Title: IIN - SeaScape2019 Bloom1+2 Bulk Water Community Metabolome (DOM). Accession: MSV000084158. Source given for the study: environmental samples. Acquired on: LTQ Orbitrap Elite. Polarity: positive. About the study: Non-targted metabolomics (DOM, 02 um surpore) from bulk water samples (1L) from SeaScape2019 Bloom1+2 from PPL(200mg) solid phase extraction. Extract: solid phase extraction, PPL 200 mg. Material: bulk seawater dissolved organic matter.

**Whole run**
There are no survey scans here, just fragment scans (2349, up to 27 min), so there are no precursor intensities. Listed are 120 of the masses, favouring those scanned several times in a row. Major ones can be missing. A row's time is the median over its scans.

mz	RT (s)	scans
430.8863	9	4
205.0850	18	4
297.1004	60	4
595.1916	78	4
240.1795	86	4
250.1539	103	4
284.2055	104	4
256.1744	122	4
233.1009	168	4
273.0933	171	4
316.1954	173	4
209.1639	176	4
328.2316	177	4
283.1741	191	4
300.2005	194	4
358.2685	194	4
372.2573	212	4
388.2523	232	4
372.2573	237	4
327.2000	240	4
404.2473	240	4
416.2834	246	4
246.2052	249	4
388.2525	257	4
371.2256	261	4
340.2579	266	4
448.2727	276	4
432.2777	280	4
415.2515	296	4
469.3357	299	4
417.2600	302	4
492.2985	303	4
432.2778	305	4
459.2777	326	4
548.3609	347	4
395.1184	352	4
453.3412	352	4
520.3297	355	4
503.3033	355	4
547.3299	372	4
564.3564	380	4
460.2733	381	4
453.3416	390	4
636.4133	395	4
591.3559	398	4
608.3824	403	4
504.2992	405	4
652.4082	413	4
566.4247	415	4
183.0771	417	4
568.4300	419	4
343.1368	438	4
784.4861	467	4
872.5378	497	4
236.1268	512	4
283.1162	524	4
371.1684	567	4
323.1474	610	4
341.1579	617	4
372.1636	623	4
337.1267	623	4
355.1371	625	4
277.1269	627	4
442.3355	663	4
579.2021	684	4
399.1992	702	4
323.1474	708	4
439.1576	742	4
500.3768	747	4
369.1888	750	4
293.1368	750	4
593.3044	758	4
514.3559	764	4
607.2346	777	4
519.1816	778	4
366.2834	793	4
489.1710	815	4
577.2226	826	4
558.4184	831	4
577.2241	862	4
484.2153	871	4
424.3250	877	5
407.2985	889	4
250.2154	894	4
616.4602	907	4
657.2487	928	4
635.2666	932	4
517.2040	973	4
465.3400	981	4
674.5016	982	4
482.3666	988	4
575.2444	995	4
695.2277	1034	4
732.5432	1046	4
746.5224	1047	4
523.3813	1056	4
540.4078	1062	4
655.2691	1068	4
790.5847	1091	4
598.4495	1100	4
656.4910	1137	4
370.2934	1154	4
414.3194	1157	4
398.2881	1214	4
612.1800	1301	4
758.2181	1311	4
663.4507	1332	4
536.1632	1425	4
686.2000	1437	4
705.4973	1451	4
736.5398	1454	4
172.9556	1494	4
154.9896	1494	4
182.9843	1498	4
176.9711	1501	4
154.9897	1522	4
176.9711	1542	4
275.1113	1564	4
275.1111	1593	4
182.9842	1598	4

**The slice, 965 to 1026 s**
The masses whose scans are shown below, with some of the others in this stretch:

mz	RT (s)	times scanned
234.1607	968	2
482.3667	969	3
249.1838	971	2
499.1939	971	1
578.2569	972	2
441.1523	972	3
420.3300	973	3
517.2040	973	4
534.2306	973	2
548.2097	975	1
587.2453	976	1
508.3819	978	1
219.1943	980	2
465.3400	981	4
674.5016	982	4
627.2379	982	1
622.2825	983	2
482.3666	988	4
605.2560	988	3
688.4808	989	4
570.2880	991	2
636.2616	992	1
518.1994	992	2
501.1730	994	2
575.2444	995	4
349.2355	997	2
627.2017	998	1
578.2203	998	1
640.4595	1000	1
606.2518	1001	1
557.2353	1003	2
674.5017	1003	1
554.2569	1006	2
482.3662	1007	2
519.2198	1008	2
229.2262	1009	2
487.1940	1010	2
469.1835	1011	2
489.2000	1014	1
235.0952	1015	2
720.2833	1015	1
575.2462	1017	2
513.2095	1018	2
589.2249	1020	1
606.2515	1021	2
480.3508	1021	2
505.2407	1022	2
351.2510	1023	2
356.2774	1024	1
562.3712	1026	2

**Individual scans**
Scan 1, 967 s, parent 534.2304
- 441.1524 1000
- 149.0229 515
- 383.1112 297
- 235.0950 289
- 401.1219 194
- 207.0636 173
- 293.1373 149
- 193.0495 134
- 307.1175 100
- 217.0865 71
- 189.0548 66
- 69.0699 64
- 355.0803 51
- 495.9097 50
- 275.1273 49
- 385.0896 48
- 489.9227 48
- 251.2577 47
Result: C27H36NO10+; most likely C27H32O10 as [M+NH4]+. No structure assigned.
Peaks:
  69.0699: C5H9+
  149.0229: C8H5O3+
  189.0548: C11H9O3+
  193.0495: C10H9O4+
  207.0636: C11H11O4+
  235.0950: C13H15O4+
  275.1273: C16H19O4+
  293.1373: C16H21O5+
  307.1175: C16H19O6+
  401.1219: C21H21O8+
  441.1524: C24H25O8+

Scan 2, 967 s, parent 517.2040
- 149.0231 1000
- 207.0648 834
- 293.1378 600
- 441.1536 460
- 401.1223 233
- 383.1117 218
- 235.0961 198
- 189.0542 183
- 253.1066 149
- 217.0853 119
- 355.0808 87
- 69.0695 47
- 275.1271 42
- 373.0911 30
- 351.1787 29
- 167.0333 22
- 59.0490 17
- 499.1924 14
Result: Comes out with scan 1, and together they fit one molecule, C27H32O10, as [M+NH4]+ there and [M+H]+ here. The ion is then C27H33O10+.
Peaks:
  69.0695: C5H9+
  149.0231: C8H5O3+
  189.0542: C11H9O3+
  207.0648: C11H11O4+
  217.0853: C13H13O3+
  235.0961: C13H15O4+
  253.1066: C13H17O5+
  275.1271: C16H19O4+
  293.1378: C16H21O5+
  355.0808: C19H15O7+
  383.1117: C21H19O7+
  401.1223: C21H21O8+
  441.1536: C24H25O8+ loss of C3H8O2

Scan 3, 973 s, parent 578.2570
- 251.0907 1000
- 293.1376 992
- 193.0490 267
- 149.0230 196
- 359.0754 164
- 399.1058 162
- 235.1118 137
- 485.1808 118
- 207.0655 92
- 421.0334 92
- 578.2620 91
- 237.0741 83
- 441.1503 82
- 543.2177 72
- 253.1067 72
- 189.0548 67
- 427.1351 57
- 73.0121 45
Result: C29H40NO11+; most likely C29H36O11 as [M+NH4]+. No structure assigned.
Peaks:
  149.0230: C8H5O3+
  189.0548: C11H9O3+
  193.0490: C10H9O4+
  207.0655: C11H11O4+
  235.1118: C17H15O+
  237.0741: C12H13O5+
  251.0907: C13H15O5+
  253.1067: C13H17O5+
  293.1376: C16H21O5+
  359.0754: C18H15O8+
  485.1808: C26H29O9+
  578.2620: C29H40NO11+ (precursor)

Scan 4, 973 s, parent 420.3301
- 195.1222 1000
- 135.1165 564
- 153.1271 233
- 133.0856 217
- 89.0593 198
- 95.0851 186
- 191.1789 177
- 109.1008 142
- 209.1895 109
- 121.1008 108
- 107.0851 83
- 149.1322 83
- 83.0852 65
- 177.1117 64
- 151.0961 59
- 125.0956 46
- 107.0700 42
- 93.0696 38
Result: C22H46NO6+; most likely C22H42O6 as [M+NH4]+. No structure assigned.
Peaks:
  83.0852: C6H11+
  95.0851: C7H11+
  107.0700: C4H11O3+
  107.0851: C8H11+
  109.1008: C8H13+
  121.1008: C9H13+
  125.0956: C8H13O+
  135.1165: C10H15+
  149.1322: C11H17+
  151.0961: C6H15O4+
  153.1271: C10H17O+
  191.1789: C14H23+
  195.1222: C8H19O5+
  209.1895: C14H25O+

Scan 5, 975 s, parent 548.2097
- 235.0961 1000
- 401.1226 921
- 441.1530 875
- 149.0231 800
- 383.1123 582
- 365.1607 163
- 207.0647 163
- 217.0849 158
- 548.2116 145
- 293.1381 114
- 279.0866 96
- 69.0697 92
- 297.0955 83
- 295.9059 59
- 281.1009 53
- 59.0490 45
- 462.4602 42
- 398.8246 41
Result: C27H34NO11+; most likely C27H30O11 as [M+NH4]+. No structure assigned.
Peaks:
  59.0490: C3H7O+
  69.0697: C5H9+
  149.0231: C8H5O3+
  207.0647: C11H11O4+
  217.0849: C13H13O3+
  235.0961: C13H15O4+
  281.1009: C14H17O6+
  293.1381: C16H21O5+
  297.0955: C14H17O7+
  365.1607: C22H23NO4+•
  383.1123: C21H19O7+
  401.1226: C21H21O8+
  441.1530: C24H25O8+
  548.2116: C27H34NO11+ (precursor)

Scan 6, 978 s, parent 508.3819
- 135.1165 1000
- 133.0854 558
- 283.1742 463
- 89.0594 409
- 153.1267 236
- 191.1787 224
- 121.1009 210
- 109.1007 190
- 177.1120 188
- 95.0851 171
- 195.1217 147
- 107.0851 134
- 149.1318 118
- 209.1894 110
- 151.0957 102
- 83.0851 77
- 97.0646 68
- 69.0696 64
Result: C26H54NO8+; most likely C26H50O8 as [M+NH4]+. No structure assigned.
Peaks:
  69.0696: C5H9+
  83.0851: C6H11+
  89.0594: C4H9O2+
  95.0851: C7H11+
  97.0646: C6H9O+
  107.0851: C8H11+
  109.1007: C8H13+
  121.1009: C9H13+
  133.0854: C6H13O3+
  135.1165: C10H15+
  149.1318: C11H17+
  151.0957: C6H15O4+
  153.1267: C10H17O+
  177.1120: C8H17O4+
  191.1787: C14H23+
  195.1217: C8H19O5+
  209.1894: C14H25O+
  283.1742: C12H27O7+

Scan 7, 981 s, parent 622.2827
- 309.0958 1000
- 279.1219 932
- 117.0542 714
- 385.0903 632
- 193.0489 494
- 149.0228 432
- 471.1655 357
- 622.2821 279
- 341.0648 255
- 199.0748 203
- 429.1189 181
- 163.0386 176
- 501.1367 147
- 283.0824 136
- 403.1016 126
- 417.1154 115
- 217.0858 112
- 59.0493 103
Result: C31H44NO12+; most likely C31H40O12 as [M+NH4]+. No structure assigned.
Peaks:
  59.0493: C3H7O+
  117.0542: C5H9O3+
  149.0228: C8H5O3+
  163.0386: C9H7O3+
  193.0489: C10H9O4+
  199.0748: C13H11O2+
  217.0858: C13H13O3+
  279.1219: C15H19O5+
  283.0824: C16H13NO4+•
  309.0958: C15H17O7+
  341.0648: C18H13O7+
  403.1016: C20H19O9+
  417.1154: C21H21O9+
  622.2821: C31H44NO12+ (precursor)

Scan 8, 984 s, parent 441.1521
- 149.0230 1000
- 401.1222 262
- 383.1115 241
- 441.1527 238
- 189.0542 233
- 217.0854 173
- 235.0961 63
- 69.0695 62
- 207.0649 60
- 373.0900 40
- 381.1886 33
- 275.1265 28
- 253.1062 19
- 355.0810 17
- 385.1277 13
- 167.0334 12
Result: Composition C24H25O8+; not identified further. Likely class: Benzene and substituted derivatives.
Peaks:
  69.0695: C5H9+
  149.0230: C8H5O3+
  189.0542: C11H9O3+
  207.0649: C11H11O4+
  217.0854: C13H13O3+
  235.0961: C13H15O4+
  383.1115: C21H19O7+ loss of C3H6O
  401.1222: C21H21O8+ loss of C3H4
  441.1527: C24H25O8+ (precursor)

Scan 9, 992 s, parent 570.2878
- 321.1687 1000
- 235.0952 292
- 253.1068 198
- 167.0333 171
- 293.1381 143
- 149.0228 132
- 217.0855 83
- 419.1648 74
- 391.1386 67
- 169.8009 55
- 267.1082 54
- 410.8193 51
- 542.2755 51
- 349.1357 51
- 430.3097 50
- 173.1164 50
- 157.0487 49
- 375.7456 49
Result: C28H44NO11+; most likely C28H40O11 as [M+NH4]+. No structure assigned.
Peaks:
  149.0228: C8H5O3+
  157.0487: C7H9O4+
  167.0333: C8H7O4+
  173.1164: C9H17O3+
  217.0855: C13H13O3+
  235.0952: C13H15O4+
  253.1068: C13H17O5+
  293.1381: C16H21O5+
  321.1687: C18H25O5+

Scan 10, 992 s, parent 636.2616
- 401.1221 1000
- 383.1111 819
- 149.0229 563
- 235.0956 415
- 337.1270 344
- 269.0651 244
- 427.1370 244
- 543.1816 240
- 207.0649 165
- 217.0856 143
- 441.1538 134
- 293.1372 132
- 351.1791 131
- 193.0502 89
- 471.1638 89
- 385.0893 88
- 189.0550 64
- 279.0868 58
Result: C31H42NO13+; most likely C31H38O13 as [M+NH4]+. No structure assigned.
Peaks:
  149.0229: C8H5O3+
  189.0550: C11H9O3+
  207.0649: C11H11O4+
  217.0856: C13H13O3+
  235.0956: C13H15O4+
  269.0651: C12H13O7+
  293.1372: C16H21O5+
  337.1270: C17H21O7+
  351.1791: C19H27O6+
  383.1111: C21H19O7+
  385.0893: C20H17O8+
  401.1221: C21H21O8+
  427.1370: C23H23O8+
  441.1538: C24H25O8+
  471.1638: C25H27O9+

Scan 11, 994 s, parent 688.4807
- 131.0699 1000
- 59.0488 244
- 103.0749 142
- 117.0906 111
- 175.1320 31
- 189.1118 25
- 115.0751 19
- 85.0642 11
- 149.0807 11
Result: C33H70NO13+; most likely C33H66O13 as [M+NH4]+. No structure assigned. Likely class: Organooxygen compounds.
Peaks:
  59.0488: C3H7O+
  103.0749: C5H11O2+
  117.0906: C6H13O2+
  131.0699: C6H11O3+
Chance of each structure for C33H66O13 [M+NH4]+:
  CC(O)COC(C)COC(C)COC(C)COC(C)COC(C)COC(C)COC(C)COC(C)COC(C)COC(C)C(=O)O (in silico) (0.10)
  CC(O)COC(C)COC(C)COC(C)COC(C)COC(C)COC(C)COC(C)COC(C)COC(C)COCCC(=O)O (0.08)
  not listed (0.82)

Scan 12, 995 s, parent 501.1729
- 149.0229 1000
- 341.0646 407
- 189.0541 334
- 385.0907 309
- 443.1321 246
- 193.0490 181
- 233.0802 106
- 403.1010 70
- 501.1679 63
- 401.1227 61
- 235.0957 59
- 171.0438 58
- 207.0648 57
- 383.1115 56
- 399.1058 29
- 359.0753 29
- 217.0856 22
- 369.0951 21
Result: Composition C26H29O10+; not identified further.
Peaks:
  149.0229: C8H5O3+
  171.0438: C11H7O2+
  189.0541: C11H9O3+
  193.0490: C10H9O4+
  207.0648: C11H11O4+
  233.0802: C13H13O4+
  235.0957: C13H15O4+
  341.0646: C18H13O7+
  383.1115: C21H19O7+
  385.0907: C20H17O8+
  401.1227: C21H21O8+
  403.1010: C20H19O9+ loss of C6H10O
  443.1321: C23H23O9+ loss of C3H6O

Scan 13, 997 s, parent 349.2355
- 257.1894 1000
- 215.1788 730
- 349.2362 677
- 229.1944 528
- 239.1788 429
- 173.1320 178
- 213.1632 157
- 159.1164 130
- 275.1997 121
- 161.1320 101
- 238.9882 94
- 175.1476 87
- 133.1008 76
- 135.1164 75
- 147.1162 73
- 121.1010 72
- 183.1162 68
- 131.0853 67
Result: Composition C21H33O4+; not identified further.
Peaks:
  121.1010: C9H13+
  131.0853: C10H11+
  133.1008: C10H13+
  135.1164: C10H15+
  147.1162: C11H15+
  159.1164: C12H15+
  161.1320: C12H17+
  173.1320: C13H17+
  175.1476: C13H19+
  183.1162: C14H15+
  213.1632: C16H21+
  215.1788: C16H23+
  229.1944: C17H25+
  239.1788: C18H23+
  257.1894: C18H25O+ loss of C3H8O3
  275.1997: C18H27O2+ loss of C3H6O2
  349.2362: C21H33O4+ (precursor)

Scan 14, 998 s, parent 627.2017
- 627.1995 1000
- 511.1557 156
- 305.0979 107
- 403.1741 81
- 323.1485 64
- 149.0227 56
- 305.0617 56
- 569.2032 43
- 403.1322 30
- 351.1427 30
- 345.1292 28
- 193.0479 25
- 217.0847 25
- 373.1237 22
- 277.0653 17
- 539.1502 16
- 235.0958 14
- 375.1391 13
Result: Ion formula probably C30H36NaO13+.
Peaks:
  149.0227: C8H5O3+
  217.0847: C13H13O3+
  235.0958: C13H15O4+
  305.0617: C13H14NaO7+
  305.0979: C14H18NaO6+
  323.1485: C17H23O6+
  345.1292: C17H22NaO6+
  351.1427: C18H23O7+
  373.1237: C18H22NaO7+
  375.1391: C18H24NaO7+
  403.1741: C22H27O7+
  511.1557: C25H28NaO10+
  539.1502: C26H28NaO11+ loss of C4H8O2
  627.1995: C30H36NaO13+ (precursor)

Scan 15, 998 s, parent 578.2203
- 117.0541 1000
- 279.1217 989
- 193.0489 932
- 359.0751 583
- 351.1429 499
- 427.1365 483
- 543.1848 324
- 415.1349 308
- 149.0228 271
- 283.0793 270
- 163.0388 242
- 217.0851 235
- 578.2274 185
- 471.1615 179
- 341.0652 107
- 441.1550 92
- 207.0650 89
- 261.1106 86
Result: C28H36NO12+; most likely C28H32O12 as [M+NH4]+. No structure assigned.
Peaks:
  117.0541: C5H9O3+
  149.0228: C8H5O3+
  163.0388: C9H7O3+
  193.0489: C10H9O4+
  207.0650: C11H11O4+
  217.0851: C13H13O3+
  261.1106: C15H17O4+
  279.1217: C15H19O5+
  341.0652: C18H13O7+
  351.1429: C18H23O7+
  359.0751: C18H15O8+
  427.1365: C23H23O8+
  543.1848: C28H31O11+ loss of H2O + NH3
  578.2274: C28H36NO12+ (precursor)

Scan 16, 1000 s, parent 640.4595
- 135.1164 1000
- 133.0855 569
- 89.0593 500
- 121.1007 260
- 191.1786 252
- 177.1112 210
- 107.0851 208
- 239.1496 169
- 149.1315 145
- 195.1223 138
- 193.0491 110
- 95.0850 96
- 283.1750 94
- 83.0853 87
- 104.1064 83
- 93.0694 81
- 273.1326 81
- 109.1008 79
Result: Ion formula probably C32H66NO11+. The call may need more than this one scan.
Peaks:
  83.0853: C6H11+
  89.0593: C4H9O2+
  93.0694: C7H9+
  95.0850: C7H11+
  107.0851: C8H11+
  109.1008: C8H13+
  121.1007: C9H13+
  133.0855: C6H13O3+
  135.1164: C10H15+
  149.1315: C11H17+
  177.1112: C8H17O4+
  191.1786: C14H23+
  193.0491: C10H9O4+
  195.1223: C8H19O5+
  273.1326: C13H21O6+
  283.1750: C12H27O7+

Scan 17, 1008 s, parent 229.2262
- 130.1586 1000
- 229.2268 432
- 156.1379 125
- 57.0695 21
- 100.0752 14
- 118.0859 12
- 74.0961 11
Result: C13H29N2O+; most likely C13H28N2O as [M+H]+. No structure assigned.
Peaks:
  130.1586: C8H20N+ loss of C5H9NO
  156.1379: C9H18NO+ loss of C4H11N
  229.2268: C13H29N2O+ (precursor)
Chance of each structure for C13H28N2O [M+H]+:
  1,1,3-tributylurea, CCCCNC(=O)N(CCCC)CCCC (0.28)
  not listed (0.72)

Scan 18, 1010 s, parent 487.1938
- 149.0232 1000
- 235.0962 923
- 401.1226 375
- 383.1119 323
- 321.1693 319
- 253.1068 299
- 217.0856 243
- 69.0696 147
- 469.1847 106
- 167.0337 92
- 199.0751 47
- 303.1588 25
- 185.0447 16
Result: Composition C26H31O9+; not identified further.
Peaks:
  69.0696: C5H9+
  149.0232: C8H5O3+
  167.0337: C8H7O4+
  199.0751: C13H11O2+
  217.0856: C13H13O3+
  235.0962: C13H15O4+
  253.1068: C13H17O5+
  321.1693: C18H25O5+
  383.1119: C21H19O7+
  401.1226: C21H21O8+ loss of C5H10O
  469.1847: C26H29O8+ loss of H2O

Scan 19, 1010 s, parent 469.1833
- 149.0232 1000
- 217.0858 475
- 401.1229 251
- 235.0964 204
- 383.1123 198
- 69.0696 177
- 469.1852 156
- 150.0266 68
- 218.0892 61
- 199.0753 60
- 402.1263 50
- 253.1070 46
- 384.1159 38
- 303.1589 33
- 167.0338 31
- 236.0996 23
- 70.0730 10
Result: Ion formula probably C26H29O8+.
Peaks:
  69.0696: C5H9+
  149.0232: C8H5O3+
  199.0753: C13H11O2+
  217.0858: C13H13O3+
  235.0964: C13H15O4+
  253.1070: C13H17O5+
  383.1123: C21H19O7+ loss of C5H10O
  401.1229: C21H21O8+ loss of C5H8
  469.1852: C26H29O8+ (precursor)

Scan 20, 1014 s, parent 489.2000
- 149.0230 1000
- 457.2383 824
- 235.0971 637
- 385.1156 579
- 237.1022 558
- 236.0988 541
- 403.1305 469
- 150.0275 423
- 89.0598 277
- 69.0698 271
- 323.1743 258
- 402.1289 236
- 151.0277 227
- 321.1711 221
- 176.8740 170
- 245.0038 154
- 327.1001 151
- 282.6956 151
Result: Ion formula probably C26H31O9+. The selected precursor is its M+2 isotope peak.

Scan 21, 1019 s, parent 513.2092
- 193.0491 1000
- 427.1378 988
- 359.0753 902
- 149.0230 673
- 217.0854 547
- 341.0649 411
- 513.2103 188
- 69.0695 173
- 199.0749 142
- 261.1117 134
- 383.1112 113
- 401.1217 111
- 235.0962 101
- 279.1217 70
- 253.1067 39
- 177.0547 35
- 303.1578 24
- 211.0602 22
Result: Ion formula probably C28H33O9+.
Peaks:
  69.0695: C5H9+
  149.0230: C8H5O3+
  193.0491: C10H9O4+
  199.0749: C13H11O2+
  217.0854: C13H13O3+
  235.0962: C13H15O4+
  261.1117: C15H17O4+
  279.1217: C15H19O5+
  341.0649: C18H13O7+
  359.0753: C18H15O8+
  383.1112: C21H19O7+
  401.1217: C21H21O8+
  427.1378: C23H23O8+ loss of C5H10O
  513.2103: C28H33O9+ (precursor)

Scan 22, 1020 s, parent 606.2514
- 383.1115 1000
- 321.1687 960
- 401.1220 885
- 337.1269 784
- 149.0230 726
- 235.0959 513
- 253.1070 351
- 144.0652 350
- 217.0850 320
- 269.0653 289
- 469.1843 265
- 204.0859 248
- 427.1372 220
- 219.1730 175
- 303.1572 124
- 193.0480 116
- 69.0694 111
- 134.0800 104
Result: Composition C30H40NO12+; not identified further.
Peaks:
  69.0694: C5H9+
  149.0230: C8H5O3+
  193.0480: C10H9O4+
  204.0859: C8H14NO5+
  217.0850: C13H13O3+
  219.1730: C15H23O+
  235.0959: C13H15O4+
  253.1070: C13H17O5+
  269.0653: C12H13O7+
  303.1572: C18H23O4+
  321.1687: C18H25O5+
  337.1269: C17H21O7+
  383.1115: C21H19O7+
  401.1220: C21H21O8+
  427.1372: C23H23O8+
  469.1843: C26H29O8+

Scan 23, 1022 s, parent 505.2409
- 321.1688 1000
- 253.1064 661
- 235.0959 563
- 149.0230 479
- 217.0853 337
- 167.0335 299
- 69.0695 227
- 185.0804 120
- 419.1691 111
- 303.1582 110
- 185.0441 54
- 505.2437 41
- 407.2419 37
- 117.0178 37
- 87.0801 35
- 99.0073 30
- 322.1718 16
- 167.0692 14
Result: Ion formula probably C27H37O9+.
Peaks:
  69.0695: C5H9+
  149.0230: C8H5O3+
  167.0335: C8H7O4+
  185.0441: C8H9O5+
  185.0804: C9H13O4+
  217.0853: C13H13O3+
  235.0959: C13H15O4+
  253.1064: C13H17O5+
  303.1582: C18H23O4+
  321.1688: C18H25O5+
  419.1691: C22H27O8+ loss of C5H10O
  505.2437: C27H37O9+ (precursor)

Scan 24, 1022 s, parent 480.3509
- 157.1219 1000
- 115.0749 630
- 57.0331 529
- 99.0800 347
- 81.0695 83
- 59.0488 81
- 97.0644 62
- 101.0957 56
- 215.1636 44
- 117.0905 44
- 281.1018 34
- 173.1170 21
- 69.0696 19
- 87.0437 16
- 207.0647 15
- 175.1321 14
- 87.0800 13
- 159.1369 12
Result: C24H50NO8+; most likely C24H46O8 as [M+NH4]+. No structure assigned.
Peaks:
  57.0331: C3H5O+
  59.0488: C3H7O+
  81.0695: C6H9+
  97.0644: C6H9O+
  99.0800: C6H11O+
  101.0957: C6H13O+
  115.0749: C6H11O2+
  117.0905: C6H13O2+
  157.1219: C9H17O2+
  215.1636: C12H23O3+

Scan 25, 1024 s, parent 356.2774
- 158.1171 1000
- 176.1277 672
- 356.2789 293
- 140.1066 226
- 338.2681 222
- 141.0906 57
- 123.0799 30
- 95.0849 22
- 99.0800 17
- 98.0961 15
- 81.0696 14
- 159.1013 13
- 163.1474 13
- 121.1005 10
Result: Composition C20H38NO4+; not identified further.
Peaks:
  140.1066: C8H14NO+
  141.0906: C8H13O2+
  158.1171: C8H16NO2+
  176.1277: C8H18NO3+
  338.2681: C20H36NO3+ loss of H2O
  356.2789: C20H38NO4+ (precursor)

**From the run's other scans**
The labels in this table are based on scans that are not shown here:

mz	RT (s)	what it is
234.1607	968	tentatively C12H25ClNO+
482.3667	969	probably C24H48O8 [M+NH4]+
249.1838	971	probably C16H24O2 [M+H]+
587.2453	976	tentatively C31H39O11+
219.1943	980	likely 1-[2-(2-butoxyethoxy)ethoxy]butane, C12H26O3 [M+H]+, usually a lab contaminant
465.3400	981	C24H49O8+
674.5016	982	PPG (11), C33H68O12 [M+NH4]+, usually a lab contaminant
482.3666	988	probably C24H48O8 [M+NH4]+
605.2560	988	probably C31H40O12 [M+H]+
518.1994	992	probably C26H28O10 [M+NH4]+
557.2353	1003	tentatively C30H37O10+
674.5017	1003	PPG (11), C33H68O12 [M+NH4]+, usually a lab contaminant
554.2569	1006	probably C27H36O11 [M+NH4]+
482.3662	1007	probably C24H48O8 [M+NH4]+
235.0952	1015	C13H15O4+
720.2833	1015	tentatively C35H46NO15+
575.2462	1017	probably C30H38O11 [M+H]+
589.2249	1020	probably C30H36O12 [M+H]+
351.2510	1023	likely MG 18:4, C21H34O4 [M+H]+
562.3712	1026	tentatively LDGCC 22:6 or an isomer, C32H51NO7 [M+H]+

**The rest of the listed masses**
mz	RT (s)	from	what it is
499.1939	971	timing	probably [M+H-H2O]+ of the molecule that gives 534.2306 (C27H32O10)
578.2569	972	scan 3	probably C29H36O11 [M+NH4]+
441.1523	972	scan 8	C24H25O8+
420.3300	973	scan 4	probably C22H42O6 [M+NH4]+
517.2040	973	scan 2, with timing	probably [M+H]+ of the molecule that gives 534.2306 (C27H32O10)
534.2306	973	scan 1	probably C27H32O10 [M+NH4]+
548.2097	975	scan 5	probably C27H30O11 [M+NH4]+
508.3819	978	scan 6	probably C26H50O8 [M+NH4]+
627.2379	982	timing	probably [M+Na]+ of the molecule that gives 622.2825 (C31H40O12)
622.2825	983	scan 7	probably C31H40O12 [M+NH4]+
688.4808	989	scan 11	probably C33H66O13 [M+NH4]+
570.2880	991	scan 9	probably C28H40O11 [M+NH4]+
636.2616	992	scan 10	probably C31H38O13 [M+NH4]+
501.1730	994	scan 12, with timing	probably [M+H]+ of the molecule that gives 518.1994 (C26H28O10)
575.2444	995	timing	probably [M+Na]+ of the molecule that gives 570.2880 (C28H40O11)
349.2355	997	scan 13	C21H33O4+
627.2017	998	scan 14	tentatively C30H36NaO13+
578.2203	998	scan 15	probably C28H32O12 [M+NH4]+
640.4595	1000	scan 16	tentatively C32H66NO11+
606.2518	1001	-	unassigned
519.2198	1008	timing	probably [M+H-H2O]+ of the molecule that gives 554.2569 (C27H36O11)
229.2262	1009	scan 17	probably C13H28N2O [M+H]+
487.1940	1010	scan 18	C26H31O9+
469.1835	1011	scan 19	tentatively C26H29O8+
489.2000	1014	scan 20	perhaps an isotope peak of C26H31O9+
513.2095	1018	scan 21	tentatively C28H33O9+
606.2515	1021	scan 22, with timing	probably [M+NH4]+ of the molecule that gives 589.2249 (C30H36O12)
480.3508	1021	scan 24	probably C24H46O8 [M+NH4]+
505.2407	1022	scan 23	tentatively C27H37O9+
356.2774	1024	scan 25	C20H38NO4+

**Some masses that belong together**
- At 973 s, 3 masses probably come from one molecule, C27H32O10: 534.2306 [M+NH4]+, 517.2040 [M+H]+ and 499.1939 [M+H-H2O]+.
- At 983 s, 2 masses probably come from one molecule, C31H40O12: 622.2825 [M+NH4]+ and 627.2379 [M+Na]+.
- At 991 s, 2 masses probably come from one molecule, C28H40O11: 570.2880 [M+NH4]+ and 575.2444 [M+Na]+.
- At 992 s, 2 masses probably come from one molecule, C26H28O10: 518.1994 [M+NH4]+ and 501.1730 [M+H]+.
- At 1006 s, 2 masses probably come from one molecule, C27H36O11: 554.2569 [M+NH4]+ and 519.2198 [M+H-H2O]+.
- At 1020 s, 2 masses probably come from one molecule, C30H36O12: 589.2249 [M+H]+ and 606.2515 [M+NH4]+.